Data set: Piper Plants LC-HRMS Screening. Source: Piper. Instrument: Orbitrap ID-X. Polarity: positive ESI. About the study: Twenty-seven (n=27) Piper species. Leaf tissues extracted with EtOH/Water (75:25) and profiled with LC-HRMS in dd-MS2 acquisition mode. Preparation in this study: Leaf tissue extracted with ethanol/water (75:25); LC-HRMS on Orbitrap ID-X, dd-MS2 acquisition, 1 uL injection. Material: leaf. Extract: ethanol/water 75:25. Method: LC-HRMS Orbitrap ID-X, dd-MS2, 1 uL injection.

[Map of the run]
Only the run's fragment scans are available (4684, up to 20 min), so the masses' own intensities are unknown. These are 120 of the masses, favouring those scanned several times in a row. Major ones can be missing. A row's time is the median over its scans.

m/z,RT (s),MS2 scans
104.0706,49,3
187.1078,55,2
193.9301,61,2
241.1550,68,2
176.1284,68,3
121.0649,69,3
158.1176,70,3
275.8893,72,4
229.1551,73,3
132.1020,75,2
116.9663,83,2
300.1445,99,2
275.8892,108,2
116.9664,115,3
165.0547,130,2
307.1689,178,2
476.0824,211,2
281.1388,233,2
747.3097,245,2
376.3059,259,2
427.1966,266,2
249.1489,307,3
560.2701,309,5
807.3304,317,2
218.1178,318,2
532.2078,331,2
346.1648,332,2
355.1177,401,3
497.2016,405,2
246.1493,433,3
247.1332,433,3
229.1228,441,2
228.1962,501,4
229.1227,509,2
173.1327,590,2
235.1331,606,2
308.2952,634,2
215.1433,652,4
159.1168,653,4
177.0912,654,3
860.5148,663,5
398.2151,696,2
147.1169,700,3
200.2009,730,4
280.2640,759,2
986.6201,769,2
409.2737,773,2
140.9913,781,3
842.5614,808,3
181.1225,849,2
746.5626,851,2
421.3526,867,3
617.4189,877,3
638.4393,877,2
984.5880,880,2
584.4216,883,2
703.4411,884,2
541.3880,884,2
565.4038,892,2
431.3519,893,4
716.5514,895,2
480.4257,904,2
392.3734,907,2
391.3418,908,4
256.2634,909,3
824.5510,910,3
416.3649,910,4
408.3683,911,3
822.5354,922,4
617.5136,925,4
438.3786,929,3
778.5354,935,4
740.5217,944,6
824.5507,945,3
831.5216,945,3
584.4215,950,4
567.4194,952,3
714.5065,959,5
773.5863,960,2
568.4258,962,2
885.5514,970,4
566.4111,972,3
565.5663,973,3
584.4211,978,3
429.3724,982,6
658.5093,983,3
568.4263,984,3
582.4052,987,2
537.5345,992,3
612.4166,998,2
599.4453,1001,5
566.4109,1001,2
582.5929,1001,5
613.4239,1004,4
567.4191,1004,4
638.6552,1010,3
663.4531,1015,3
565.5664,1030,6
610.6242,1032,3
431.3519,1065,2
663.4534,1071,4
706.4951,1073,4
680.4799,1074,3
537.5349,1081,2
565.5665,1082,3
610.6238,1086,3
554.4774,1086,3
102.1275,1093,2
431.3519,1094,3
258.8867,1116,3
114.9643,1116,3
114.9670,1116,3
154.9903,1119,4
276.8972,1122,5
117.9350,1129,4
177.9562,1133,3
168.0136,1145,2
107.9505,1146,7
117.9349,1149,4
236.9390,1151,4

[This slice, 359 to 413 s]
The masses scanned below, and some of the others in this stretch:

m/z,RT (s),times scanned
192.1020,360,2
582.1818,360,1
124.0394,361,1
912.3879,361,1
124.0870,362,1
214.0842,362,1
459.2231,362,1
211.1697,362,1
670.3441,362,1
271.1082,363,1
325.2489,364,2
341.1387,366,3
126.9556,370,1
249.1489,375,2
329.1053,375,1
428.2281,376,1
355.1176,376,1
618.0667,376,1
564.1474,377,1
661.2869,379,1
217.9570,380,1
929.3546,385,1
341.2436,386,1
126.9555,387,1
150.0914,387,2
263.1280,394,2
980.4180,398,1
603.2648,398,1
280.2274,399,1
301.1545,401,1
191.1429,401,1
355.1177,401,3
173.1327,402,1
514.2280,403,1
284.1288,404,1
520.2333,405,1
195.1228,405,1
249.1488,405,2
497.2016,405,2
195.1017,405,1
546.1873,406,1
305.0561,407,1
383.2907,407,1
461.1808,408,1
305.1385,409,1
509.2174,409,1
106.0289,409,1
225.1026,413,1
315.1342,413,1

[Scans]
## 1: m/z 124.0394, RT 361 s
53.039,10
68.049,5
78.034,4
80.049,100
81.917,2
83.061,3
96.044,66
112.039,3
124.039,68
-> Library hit: nicotinic acid; C6H5NO2; [M+H]+; O=C(O)c1cccnc1. Alternative with the same formula: Isonicotinic acid (O=C(O)c1ccncc1).
Annotated peaks:
- 53.039: C4H5+ (C2HNO2 lost)
- 68.049: C4H6N+ (C2O2 lost)
- 78.034: C5H4N+ (CH2O2 lost)
- 80.049: C5H6N+ (CO2 lost)
- 96.044: C5H6NO+ (CO lost)
- 124.039: C6H6NO2+ (precursor)

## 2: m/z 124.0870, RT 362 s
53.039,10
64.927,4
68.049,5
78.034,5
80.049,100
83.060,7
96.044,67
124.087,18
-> Ion C6H10N3+, likely [M+H]+ of C6H9N3; structure open. (p = 0.99).
Candidates for C6H9N3 [M+H]+, with the chance of each:
- benzene-1,3,5-triamine, Nc1cc(N)cc(N)c1 0.12
- 2,5-dimethylpyrimidin-4-amine, Cc1ncc(C)c(N)n1 0.05
- 2-amino-4,6-dimethylpyrimidine, Cc1cc(C)nc(N)n1 0.04
- other 0.79
Annotated peaks:
- 53.039: C4H5+ (C2H5N3 lost)
- 68.049: C4H6N+ (C2H4N2 lost)
- 78.034: C5H4N+ (CH6N2 lost)
- 80.049: C5H6N+ (CH4N2 lost)
- 83.060: C4H7N2+ (C2H3N lost)
- 124.087: C6H10N3+ (precursor)

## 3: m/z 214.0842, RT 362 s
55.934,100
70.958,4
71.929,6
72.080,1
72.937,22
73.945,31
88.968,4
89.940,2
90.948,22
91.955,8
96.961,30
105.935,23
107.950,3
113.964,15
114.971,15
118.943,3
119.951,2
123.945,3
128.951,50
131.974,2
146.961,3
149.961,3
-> Composition C11H13NNaO2+; not identified further. This ion alone may not settle the call. Some main peaks are unassigned, so the spectrum may be mixed.

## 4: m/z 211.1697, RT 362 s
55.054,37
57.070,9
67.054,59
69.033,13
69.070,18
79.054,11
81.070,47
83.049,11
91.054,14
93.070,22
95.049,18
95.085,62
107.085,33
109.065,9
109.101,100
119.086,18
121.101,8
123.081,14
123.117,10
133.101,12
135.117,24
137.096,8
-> Composition C13H23O2+; not identified further. (p = 1.00).
Annotated peaks:
- 55.054: C4H7+
- 57.070: C4H9+
- 67.054: C5H7+
- 69.033: C4H5O+
- 69.070: C5H9+
- 79.054: C6H7+
- 81.070: C6H9+
- 83.049: C5H7O+
- 91.054: C7H7+
- 93.070: C7H9+
- 95.049: C6H7O+
- 95.085: C7H11+
- 107.085: C8H11+
- 109.065: C7H9O+
- 109.101: C8H13+
- 121.101: C9H13+ (C4H10O2 lost)
- 123.081: C8H11O+ (C5H12O lost)
- 123.117: C9H15+ (C4H8O2 lost)
- 133.101: C10H13+
- 135.117: C10H15+ (C3H8O2 lost)
- 137.096: C9H13O+ (C4H10O lost)

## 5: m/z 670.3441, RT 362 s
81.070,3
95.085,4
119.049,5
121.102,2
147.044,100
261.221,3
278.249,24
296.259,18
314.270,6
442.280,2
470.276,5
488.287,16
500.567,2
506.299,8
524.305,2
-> Tentative composition C33H52NO13+. (p = 0.70).
Annotated peaks:
- 95.085: C7H11+
- 119.049: C8H7O+
- 147.044: C9H7O2+
- 296.259: C18H34NO2+
- 314.270: C18H36NO3+

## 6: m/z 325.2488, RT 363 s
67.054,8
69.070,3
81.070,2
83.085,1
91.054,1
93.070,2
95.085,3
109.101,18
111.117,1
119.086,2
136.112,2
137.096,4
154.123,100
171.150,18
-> Ion C18H33N2O3+, likely [M+H]+ of C18H32N2O3; structure open. (p = 0.86).
Annotated peaks:
- 67.054: C5H7+
- 109.101: C8H13+
- 137.096: C9H13O+
- 154.123: C9H16NO+
- 171.150: C9H19N2O+

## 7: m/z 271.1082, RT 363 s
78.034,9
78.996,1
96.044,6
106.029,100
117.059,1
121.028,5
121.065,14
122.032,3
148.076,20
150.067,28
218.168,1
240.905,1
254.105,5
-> Ion C15H15N2O3+, likely [M+H]+ of C15H14N2O3; structure open. (p = 0.93).
Candidates for C15H14N2O3 [M+H]+, with the chance of each:
- N-[2-(4-methoxyphenyl)-2-oxoethyl]pyridine-3-carboxamide, COc1ccc(C(=O)CNC(=O)c2cccnc2)cc1 0.12
- N-[2-(3-methoxyphenyl)-2-oxoethyl]pyridine-3-carboxamide, COc1cccc(C(=O)CNC(=O)c2cccnc2)c1 0.05
- other 0.83
Annotated peaks:
- 78.034: C5H4N+
- 96.044: C5H6NO+
- 106.029: C6H4NO+
- 121.028: C7H5O2+
- 121.065: C8H9O+
- 148.076: C9H10NO+
- 150.067: C9H10O2+•

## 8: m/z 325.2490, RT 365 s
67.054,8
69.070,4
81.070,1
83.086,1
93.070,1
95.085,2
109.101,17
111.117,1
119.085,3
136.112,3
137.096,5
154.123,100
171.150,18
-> Ion C18H33N2O3+, likely [M+H]+ of C18H32N2O3; structure open. (p = 0.86).
Annotated peaks:
- 67.054: C5H7+
- 69.070: C5H9+
- 109.101: C8H13+
- 137.096: C9H13O+
- 154.123: C9H16NO+
- 171.150: C9H19N2O+

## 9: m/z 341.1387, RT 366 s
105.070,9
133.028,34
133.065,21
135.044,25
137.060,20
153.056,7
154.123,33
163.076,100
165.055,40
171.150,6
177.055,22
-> Composition C20H21O5+; not identified further. (p = 1.00).
Candidates for C20H20O5 [M+H]+, with the chance of each:
- Futoenone, COC1=CC23CC(CC(c4ccc5c(c4)OCO5)C2C)OC3=CC1=O 0.06
- Burchellin, C=CCC12C=C(OC)C(=O)C=C1OC(c1ccc3c(c1)OCO3)C2C 0.04
- C=CCC12C(=O)C=C(OC)C(=O)C1C(c1ccc3c(c1)OCO3)C2C 0.03
- other 0.87
Annotated peaks:
- 105.070: C8H9+
- 133.028: C8H5O2+
- 133.065: C9H9O+
- 135.044: C8H7O2+
- 137.060: C8H9O2+
- 163.076: C10H11O2+
- 165.055: C9H9O3+
- 177.055: C10H9O3+

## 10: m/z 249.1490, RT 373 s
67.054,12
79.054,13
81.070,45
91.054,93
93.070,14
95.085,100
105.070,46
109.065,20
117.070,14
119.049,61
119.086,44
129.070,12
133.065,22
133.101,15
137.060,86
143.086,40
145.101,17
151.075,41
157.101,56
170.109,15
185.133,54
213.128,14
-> Composition C15H21O3+; not identified further. (p = 1.00).
Annotated peaks:
- 67.054: C5H7+
- 79.054: C6H7+
- 81.070: C6H9+
- 91.054: C7H7+
- 93.070: C7H9+
- 95.085: C7H11+
- 105.070: C8H9+
- 109.065: C7H9O+
- 117.070: C9H9+
- 119.049: C8H7O+
- 119.086: C9H11+
- 129.070: C10H9+
- 133.065: C9H9O+
- 133.101: C10H13+
- 137.060: C8H9O2+
- 143.086: C11H11+
- 145.101: C11H13+
- 151.075: C9H11O2+ (C6H10O lost)
- 157.101: C12H13+ (C3H8O3 lost)
- 170.109: C13H14+•
- 185.133: C14H17+ (CH2O2 + H2O lost)
- 213.128: C15H17O+ (2 H2O lost)

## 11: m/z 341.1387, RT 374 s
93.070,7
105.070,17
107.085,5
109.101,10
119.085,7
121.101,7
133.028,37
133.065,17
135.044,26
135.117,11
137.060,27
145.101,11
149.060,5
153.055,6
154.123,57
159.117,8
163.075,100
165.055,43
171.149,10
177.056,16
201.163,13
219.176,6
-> Composition C20H21O5+; not identified further. (p = 1.00).
Candidates for C20H20O5 [M+H]+, with the chance of each:
- Futoenone, COC1=CC23CC(CC(c4ccc5c(c4)OCO5)C2C)OC3=CC1=O 0.05
- Burchellin, C=CCC12C=C(OC)C(=O)C=C1OC(c1ccc3c(c1)OCO3)C2C 0.04
- C=CCC12C(=O)C=C(OC)C(=O)C1C(c1ccc3c(c1)OCO3)C2C 0.03
- other 0.88
Annotated peaks:
- 93.070: C7H9+
- 105.070: C8H9+
- 107.085: C8H11+
- 109.101: C8H13+
- 119.085: C9H11+
- 121.101: C9H13+
- 133.028: C8H5O2+
- 133.065: C9H9O+
- 135.044: C8H7O2+
- 135.117: C10H15+
- 137.060: C8H9O2+
- 145.101: C11H13+
- 149.060: C9H9O2+
- 153.055: C8H9O3+
- 159.117: C12H15+
- 163.075: C10H11O2+
- 165.055: C9H9O3+

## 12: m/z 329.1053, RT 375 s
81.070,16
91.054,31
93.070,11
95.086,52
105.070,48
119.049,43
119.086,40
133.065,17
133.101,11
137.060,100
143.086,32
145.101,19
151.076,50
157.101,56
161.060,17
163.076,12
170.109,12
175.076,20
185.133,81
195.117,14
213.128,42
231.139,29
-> Ion C15H21O6S+, likely [M+H]+ of C15H20O6S; structure open. (p = 0.84).
Annotated peaks:
- 81.070: C6H9+
- 91.054: C7H7+
- 93.070: C7H9+
- 95.086: C7H11+
- 105.070: C8H9+
- 119.049: C8H7O+
- 119.086: C9H11+
- 133.065: C9H9O+
- 133.101: C10H13+
- 137.060: C8H9O2+
- 143.086: C11H11+
- 145.101: C11H13+
- 151.076: C9H11O2+
- 157.101: C12H13+
- 161.060: C10H9O2+
- 163.076: C10H11O2+
- 170.109: C13H14+•
- 175.076: C11H11O2+
- 185.133: C14H17+
- 231.139: C15H19O2+ (H2O4S lost)

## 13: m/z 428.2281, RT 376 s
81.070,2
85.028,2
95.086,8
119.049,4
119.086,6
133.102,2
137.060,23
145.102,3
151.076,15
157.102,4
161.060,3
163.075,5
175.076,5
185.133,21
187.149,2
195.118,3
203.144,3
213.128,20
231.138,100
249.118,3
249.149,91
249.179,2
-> Ion C21H34NO8+, likely [M+NH4]+ of C21H30O8; structure open. (p = 0.94).
Annotated peaks:
- 95.086: C7H11+
- 119.049: C8H7O+
- 119.086: C9H11+
- 137.060: C8H9O2+
- 151.076: C9H11O2+
- 163.075: C10H11O2+
- 175.076: C11H11O2+
- 185.133: C14H17+
- 213.128: C15H17O+
- 231.138: C15H19O2+
- 249.149: C15H21O3+

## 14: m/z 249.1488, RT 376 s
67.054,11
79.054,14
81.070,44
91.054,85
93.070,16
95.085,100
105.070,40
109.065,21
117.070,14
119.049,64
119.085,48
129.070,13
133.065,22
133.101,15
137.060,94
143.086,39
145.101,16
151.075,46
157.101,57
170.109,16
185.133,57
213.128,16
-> Composition C15H21O3+; not identified further. (p = 1.00).
Annotated peaks:
- 67.054: C5H7+
- 79.054: C6H7+
- 81.070: C6H9+
- 91.054: C7H7+
- 93.070: C7H9+
- 95.085: C7H11+
- 105.070: C8H9+
- 109.065: C7H9O+
- 117.070: C9H9+
- 119.049: C8H7O+
- 119.085: C9H11+
- 129.070: C10H9+
- 133.065: C9H9O+
- 133.101: C10H13+
- 137.060: C8H9O2+
- 143.086: C11H11+
- 145.101: C11H13+
- 151.075: C9H11O2+ (C6H10O lost)
- 157.101: C12H13+ (C3H8O3 lost)
- 170.109: C13H14+•
- 185.133: C14H17+ (CH2O2 + H2O lost)
- 213.128: C15H17O+ (2 H2O lost)

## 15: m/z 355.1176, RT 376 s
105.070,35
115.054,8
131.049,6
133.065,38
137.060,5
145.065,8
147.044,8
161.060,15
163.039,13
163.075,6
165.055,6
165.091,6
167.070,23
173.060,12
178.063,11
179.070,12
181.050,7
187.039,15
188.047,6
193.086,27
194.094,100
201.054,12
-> Ion C20H19O6+, likely [M+H]+ of C20H18O6; structure open. (p = 0.93).
Annotated peaks:
- 105.070: C8H9+
- 115.054: C9H7+
- 131.049: C9H7O+
- 133.065: C9H9O+
- 137.060: C8H9O2+
- 145.065: C10H9O+
- 147.044: C9H7O2+
- 161.060: C10H9O2+
- 163.039: C9H7O3+
- 163.075: C10H11O2+
- 165.055: C9H9O3+
- 165.091: C10H13O2+
- 167.070: C9H11O3+
- 173.060: C11H9O2+
- 178.063: C10H10O3+•
- 179.070: C10H11O3+
- 181.050: C9H9O4+
- 187.039: C11H7O3+
- 193.086: C11H13O3+
- 194.094: C11H14O3+•
- 201.054: C12H9O3+

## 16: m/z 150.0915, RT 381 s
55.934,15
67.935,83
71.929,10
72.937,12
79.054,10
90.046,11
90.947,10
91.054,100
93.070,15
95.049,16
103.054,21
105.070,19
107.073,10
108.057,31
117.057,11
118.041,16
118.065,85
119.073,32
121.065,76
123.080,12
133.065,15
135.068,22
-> Composition C9H12NO+; not identified further. (p = 1.00).
Annotated peaks:
- 79.054: C6H7+ (C3H5NO lost)
- 90.046: C7H6+•
- 91.054: C7H7+ (C2H5NO lost)
- 93.070: C7H9+ (C2H3NO lost)
- 95.049: C6H7O+ (C3H5N lost)
- 103.054: C8H7+ (CH5NO lost)
- 105.070: C8H9+ (CH3NO lost)
- 108.057: C7H8O+•
- 117.057: C8H7N+•
- 118.041: C8H6O+•
- 118.065: C8H8N+ (CH4O lost)
- 119.073: C8H9N+•
- 121.065: C8H9O+ (CH3N lost)
- 123.080: C8H11O+ (HCN lost)
- 133.065: C9H9O+ (NH3 lost)
- 135.068: C8H9NO+•

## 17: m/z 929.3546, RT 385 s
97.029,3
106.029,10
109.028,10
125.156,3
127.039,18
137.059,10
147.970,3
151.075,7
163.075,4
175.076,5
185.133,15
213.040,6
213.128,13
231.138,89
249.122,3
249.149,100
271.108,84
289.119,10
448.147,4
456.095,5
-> Low-mass fragments fit 127.039 C6H7O3+, 109.028 C6H5O2+. Formula: undetermined. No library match.

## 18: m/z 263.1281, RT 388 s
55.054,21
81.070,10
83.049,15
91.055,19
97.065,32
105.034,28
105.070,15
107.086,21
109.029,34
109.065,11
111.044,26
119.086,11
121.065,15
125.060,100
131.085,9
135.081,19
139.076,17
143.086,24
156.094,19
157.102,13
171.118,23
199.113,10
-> Ion C15H19O4+, likely [M+H]+ of C15H18O4; structure open. (p = 0.94).
Annotated peaks:
- 55.054: C4H7+
- 81.070: C6H9+
- 83.049: C5H7O+
- 91.055: C7H7+
- 97.065: C6H9O+
- 105.034: C7H5O+
- 105.070: C8H9+
- 107.086: C8H11+
- 109.029: C6H5O2+
- 109.065: C7H9O+
- 111.044: C6H7O2+
- 119.086: C9H11+
- 121.065: C8H9O+
- 125.060: C7H9O2+
- 131.085: C10H11+
- 157.102: C12H13+

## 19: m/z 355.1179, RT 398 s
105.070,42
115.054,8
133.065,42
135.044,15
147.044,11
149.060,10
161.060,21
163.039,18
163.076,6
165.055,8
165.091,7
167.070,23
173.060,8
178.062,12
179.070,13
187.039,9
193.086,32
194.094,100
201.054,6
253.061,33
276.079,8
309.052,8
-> Ion C20H19O6+, likely [M+H]+ of C20H18O6; structure open. (p = 0.92).
Annotated peaks:
- 105.070: C8H9+
- 115.054: C9H7+
- 133.065: C9H9O+
- 135.044: C8H7O2+
- 147.044: C9H7O2+
- 149.060: C9H9O2+
- 161.060: C10H9O2+
- 163.039: C9H7O3+
- 163.076: C10H11O2+
- 165.055: C9H9O3+
- 165.091: C10H13O2+
- 167.070: C9H11O3+
- 173.060: C11H9O2+
- 178.062: C10H10O3+•
- 179.070: C10H11O3+
- 187.039: C11H7O3+
- 193.086: C11H13O3+
- 194.094: C11H14O3+•
- 201.054: C12H9O3+

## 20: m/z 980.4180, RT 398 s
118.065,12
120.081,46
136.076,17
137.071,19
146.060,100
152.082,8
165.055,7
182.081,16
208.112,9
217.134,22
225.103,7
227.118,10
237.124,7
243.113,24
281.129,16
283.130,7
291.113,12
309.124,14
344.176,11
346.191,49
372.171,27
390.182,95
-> Low-mass fragments fit 152.082 C7H10N3O+, 137.071 C7H9N2O+, 136.076 C8H10NO+, 120.081 C8H10N+, 118.065 C8H8N+. Commonly read as 136.076 (tyrosine immonium), 120.081 (phenylalanine immonium), though other structures fit. Formula: undetermined. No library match.

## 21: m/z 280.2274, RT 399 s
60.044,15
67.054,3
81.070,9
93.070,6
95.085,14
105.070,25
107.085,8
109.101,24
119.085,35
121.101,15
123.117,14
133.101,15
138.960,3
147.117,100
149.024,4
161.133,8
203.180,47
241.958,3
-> Ion C17H30NO2+, likely [M+H]+ of C17H29NO2; structure open. (p = 0.78).
Annotated peaks:
- 60.044: C2H6NO+
- 81.070: C6H9+
- 93.070: C7H9+
- 95.085: C7H11+
- 105.070: C8H9+
- 107.085: C8H11+
- 109.101: C8H13+
- 119.085: C9H11+
- 121.101: C9H13+
- 123.117: C9H15+
- 133.101: C10H13+
- 147.117: C11H15+
- 161.133: C12H17+
- 203.180: C15H23+ (C2H7NO2 lost)

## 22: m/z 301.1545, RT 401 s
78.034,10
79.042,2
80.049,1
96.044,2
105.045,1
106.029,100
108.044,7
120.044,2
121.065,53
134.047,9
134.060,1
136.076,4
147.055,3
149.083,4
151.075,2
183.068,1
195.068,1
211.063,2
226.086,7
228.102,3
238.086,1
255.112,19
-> Ion C17H21N2O3+, likely [M+H]+ of C17H20N2O3; structure open. (p = 0.90).
Annotated peaks:
- 78.034: C5H4N+
- 106.029: C6H4NO+
- 108.044: C6H6NO+
- 121.065: C8H9O+
- 226.086: C14H12NO2+ (C3H9NO lost)
- 255.112: C15H15N2O2+ (C2H6O lost)

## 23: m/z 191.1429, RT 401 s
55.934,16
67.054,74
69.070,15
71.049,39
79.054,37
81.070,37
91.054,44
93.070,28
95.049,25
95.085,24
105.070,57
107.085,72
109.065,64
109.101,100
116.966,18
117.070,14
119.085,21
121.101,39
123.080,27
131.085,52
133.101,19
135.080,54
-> Composition C13H19O+; not identified further. (p = 0.99).
Candidates for C13H18O [M+H]+, with the chance of each:
- 4-(2,6,6-trimethylcyclohex-2-en-1-ylidene)but-3-en-2-one, CC(=O)C=C=C1C(C)=CCCC1(C)C 0.23
- 4-(6,6-dimethyl-2-bicyclo[3.1.1]hept-2-enyl)but-3-en-2-one, CC(=O)C=CC1=CCC2CC1C2(C)C 0.15
- other 0.62
Annotated peaks:
- 67.054: C5H7+
- 69.070: C5H9+
- 71.049: C4H7O+
- 79.054: C6H7+
- 81.070: C6H9+
- 91.054: C7H7+
- 93.070: C7H9+ (C6H10O lost)
- 95.049: C6H7O+ (C7H12 lost)
- 95.085: C7H11+ (C6H8O lost)
- 105.070: C8H9+ (C5H10O lost)
- 107.085: C8H11+ (C5H8O lost)
- 109.065: C7H9O+ (C6H10 lost)
- 109.101: C8H13+ (C5H6O lost)
- 117.070: C9H9+ (C4H10O lost)
- 119.085: C9H11+ (C4H8O lost)
- 121.101: C9H13+ (C4H6O lost)
- 123.080: C8H11O+ (C5H8 lost)
- 131.085: C10H11+ (C3H8O lost)
- 133.101: C10H13+ (C3H6O lost)
- 135.080: C9H11O+ (C4H8 lost)

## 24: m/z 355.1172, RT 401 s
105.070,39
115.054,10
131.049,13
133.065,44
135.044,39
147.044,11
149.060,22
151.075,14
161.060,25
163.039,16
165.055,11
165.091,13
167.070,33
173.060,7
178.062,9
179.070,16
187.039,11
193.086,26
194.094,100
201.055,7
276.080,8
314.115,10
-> Ion C20H19O6+, likely [M+H]+ of C20H18O6; structure open. (p = 0.91).
Annotated peaks:
- 105.070: C8H9+
- 115.054: C9H7+
- 131.049: C9H7O+
- 133.065: C9H9O+
- 135.044: C8H7O2+
- 147.044: C9H7O2+
- 149.060: C9H9O2+
- 151.075: C9H11O2+
- 161.060: C10H9O2+
- 163.039: C9H7O3+
- 165.055: C9H9O3+
- 165.091: C10H13O2+
- 167.070: C9H11O3+
- 173.060: C11H9O2+
- 179.070: C10H11O3+
- 187.039: C11H7O3+
- 193.086: C11H13O3+
- 194.094: C11H14O3+•
- 201.055: C12H9O3+

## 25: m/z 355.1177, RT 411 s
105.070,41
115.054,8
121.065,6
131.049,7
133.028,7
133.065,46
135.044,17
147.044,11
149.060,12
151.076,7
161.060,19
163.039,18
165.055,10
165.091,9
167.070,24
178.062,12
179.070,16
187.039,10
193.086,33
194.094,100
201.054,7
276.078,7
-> Ion C20H19O6+, likely [M+H]+ of C20H18O6; structure open. (p = 0.92).
Annotated peaks:
- 105.070: C8H9+
- 115.054: C9H7+
- 121.065: C8H9O+
- 131.049: C9H7O+
- 133.028: C8H5O2+
- 133.065: C9H9O+
- 135.044: C8H7O2+
- 147.044: C9H7O2+
- 149.060: C9H9O2+
- 151.076: C9H11O2+
- 161.060: C10H9O2+
- 163.039: C9H7O3+
- 165.055: C9H9O3+
- 165.091: C10H13O2+
- 167.070: C9H11O3+
- 178.062: C10H10O3+•
- 179.070: C10H11O3+
- 187.039: C11H7O3+
- 193.086: C11H13O3+
- 194.094: C11H14O3+•
- 201.054: C12H9O3+

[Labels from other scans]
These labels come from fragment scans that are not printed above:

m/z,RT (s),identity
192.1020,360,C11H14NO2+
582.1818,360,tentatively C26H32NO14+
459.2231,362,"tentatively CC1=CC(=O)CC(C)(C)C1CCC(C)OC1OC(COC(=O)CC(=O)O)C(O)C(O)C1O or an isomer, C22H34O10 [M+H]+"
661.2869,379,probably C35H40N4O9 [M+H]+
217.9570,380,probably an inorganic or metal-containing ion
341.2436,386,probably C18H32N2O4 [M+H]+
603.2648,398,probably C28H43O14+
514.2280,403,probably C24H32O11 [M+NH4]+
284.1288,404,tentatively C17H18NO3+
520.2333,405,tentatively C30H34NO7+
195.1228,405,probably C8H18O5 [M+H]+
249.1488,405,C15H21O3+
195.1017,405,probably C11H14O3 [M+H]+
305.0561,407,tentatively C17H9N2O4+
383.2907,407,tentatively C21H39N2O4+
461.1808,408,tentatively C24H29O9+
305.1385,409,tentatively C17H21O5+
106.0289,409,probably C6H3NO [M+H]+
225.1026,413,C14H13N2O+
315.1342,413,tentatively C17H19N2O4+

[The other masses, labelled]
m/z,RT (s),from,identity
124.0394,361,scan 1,"putatively nicotinic acid or an isomer, C6H5NO2 [M+H]+"
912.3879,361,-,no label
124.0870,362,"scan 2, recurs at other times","probably C6H9N3 [M+H]+ (perhaps background, or a peak's tail)"
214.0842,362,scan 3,probably C11H13NNaO2+ (the spectrum may be mixed)
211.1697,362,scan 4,C13H23O2+
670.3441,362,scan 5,tentatively C33H52NO13+
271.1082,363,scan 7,probably C15H14N2O3 [M+H]+
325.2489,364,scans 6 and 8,probably C18H32N2O3 [M+H]+
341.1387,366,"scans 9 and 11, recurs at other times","C20H21O5+ (perhaps background, or a peak's tail)"
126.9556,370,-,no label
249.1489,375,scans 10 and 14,C15H21O3+
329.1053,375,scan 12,probably C15H20O6S [M+H]+
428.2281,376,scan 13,probably C21H30O8 [M+NH4]+
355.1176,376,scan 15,probably C20H18O6 [M+H]+
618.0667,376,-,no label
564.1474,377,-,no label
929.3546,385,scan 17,no label
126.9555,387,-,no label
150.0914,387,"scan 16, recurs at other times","C9H12NO+ (perhaps background, or a peak's tail)"
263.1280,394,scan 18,probably C15H18O4 [M+H]+
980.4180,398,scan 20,no label
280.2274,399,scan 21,probably C17H29NO2 [M+H]+
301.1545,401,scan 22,probably C17H20N2O3 [M+H]+
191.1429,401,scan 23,C13H19O+
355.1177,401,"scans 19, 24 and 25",probably C20H18O6 [M+H]+
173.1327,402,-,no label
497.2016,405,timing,probably [M+H]+ of the molecule that gives 514.2280 (C24H32O11)
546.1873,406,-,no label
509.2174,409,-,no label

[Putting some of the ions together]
- At 403 s, 2 masses probably come from one molecule, C24H32O11: 514.2280 [M+NH4]+ and 497.2016 [M+H]+.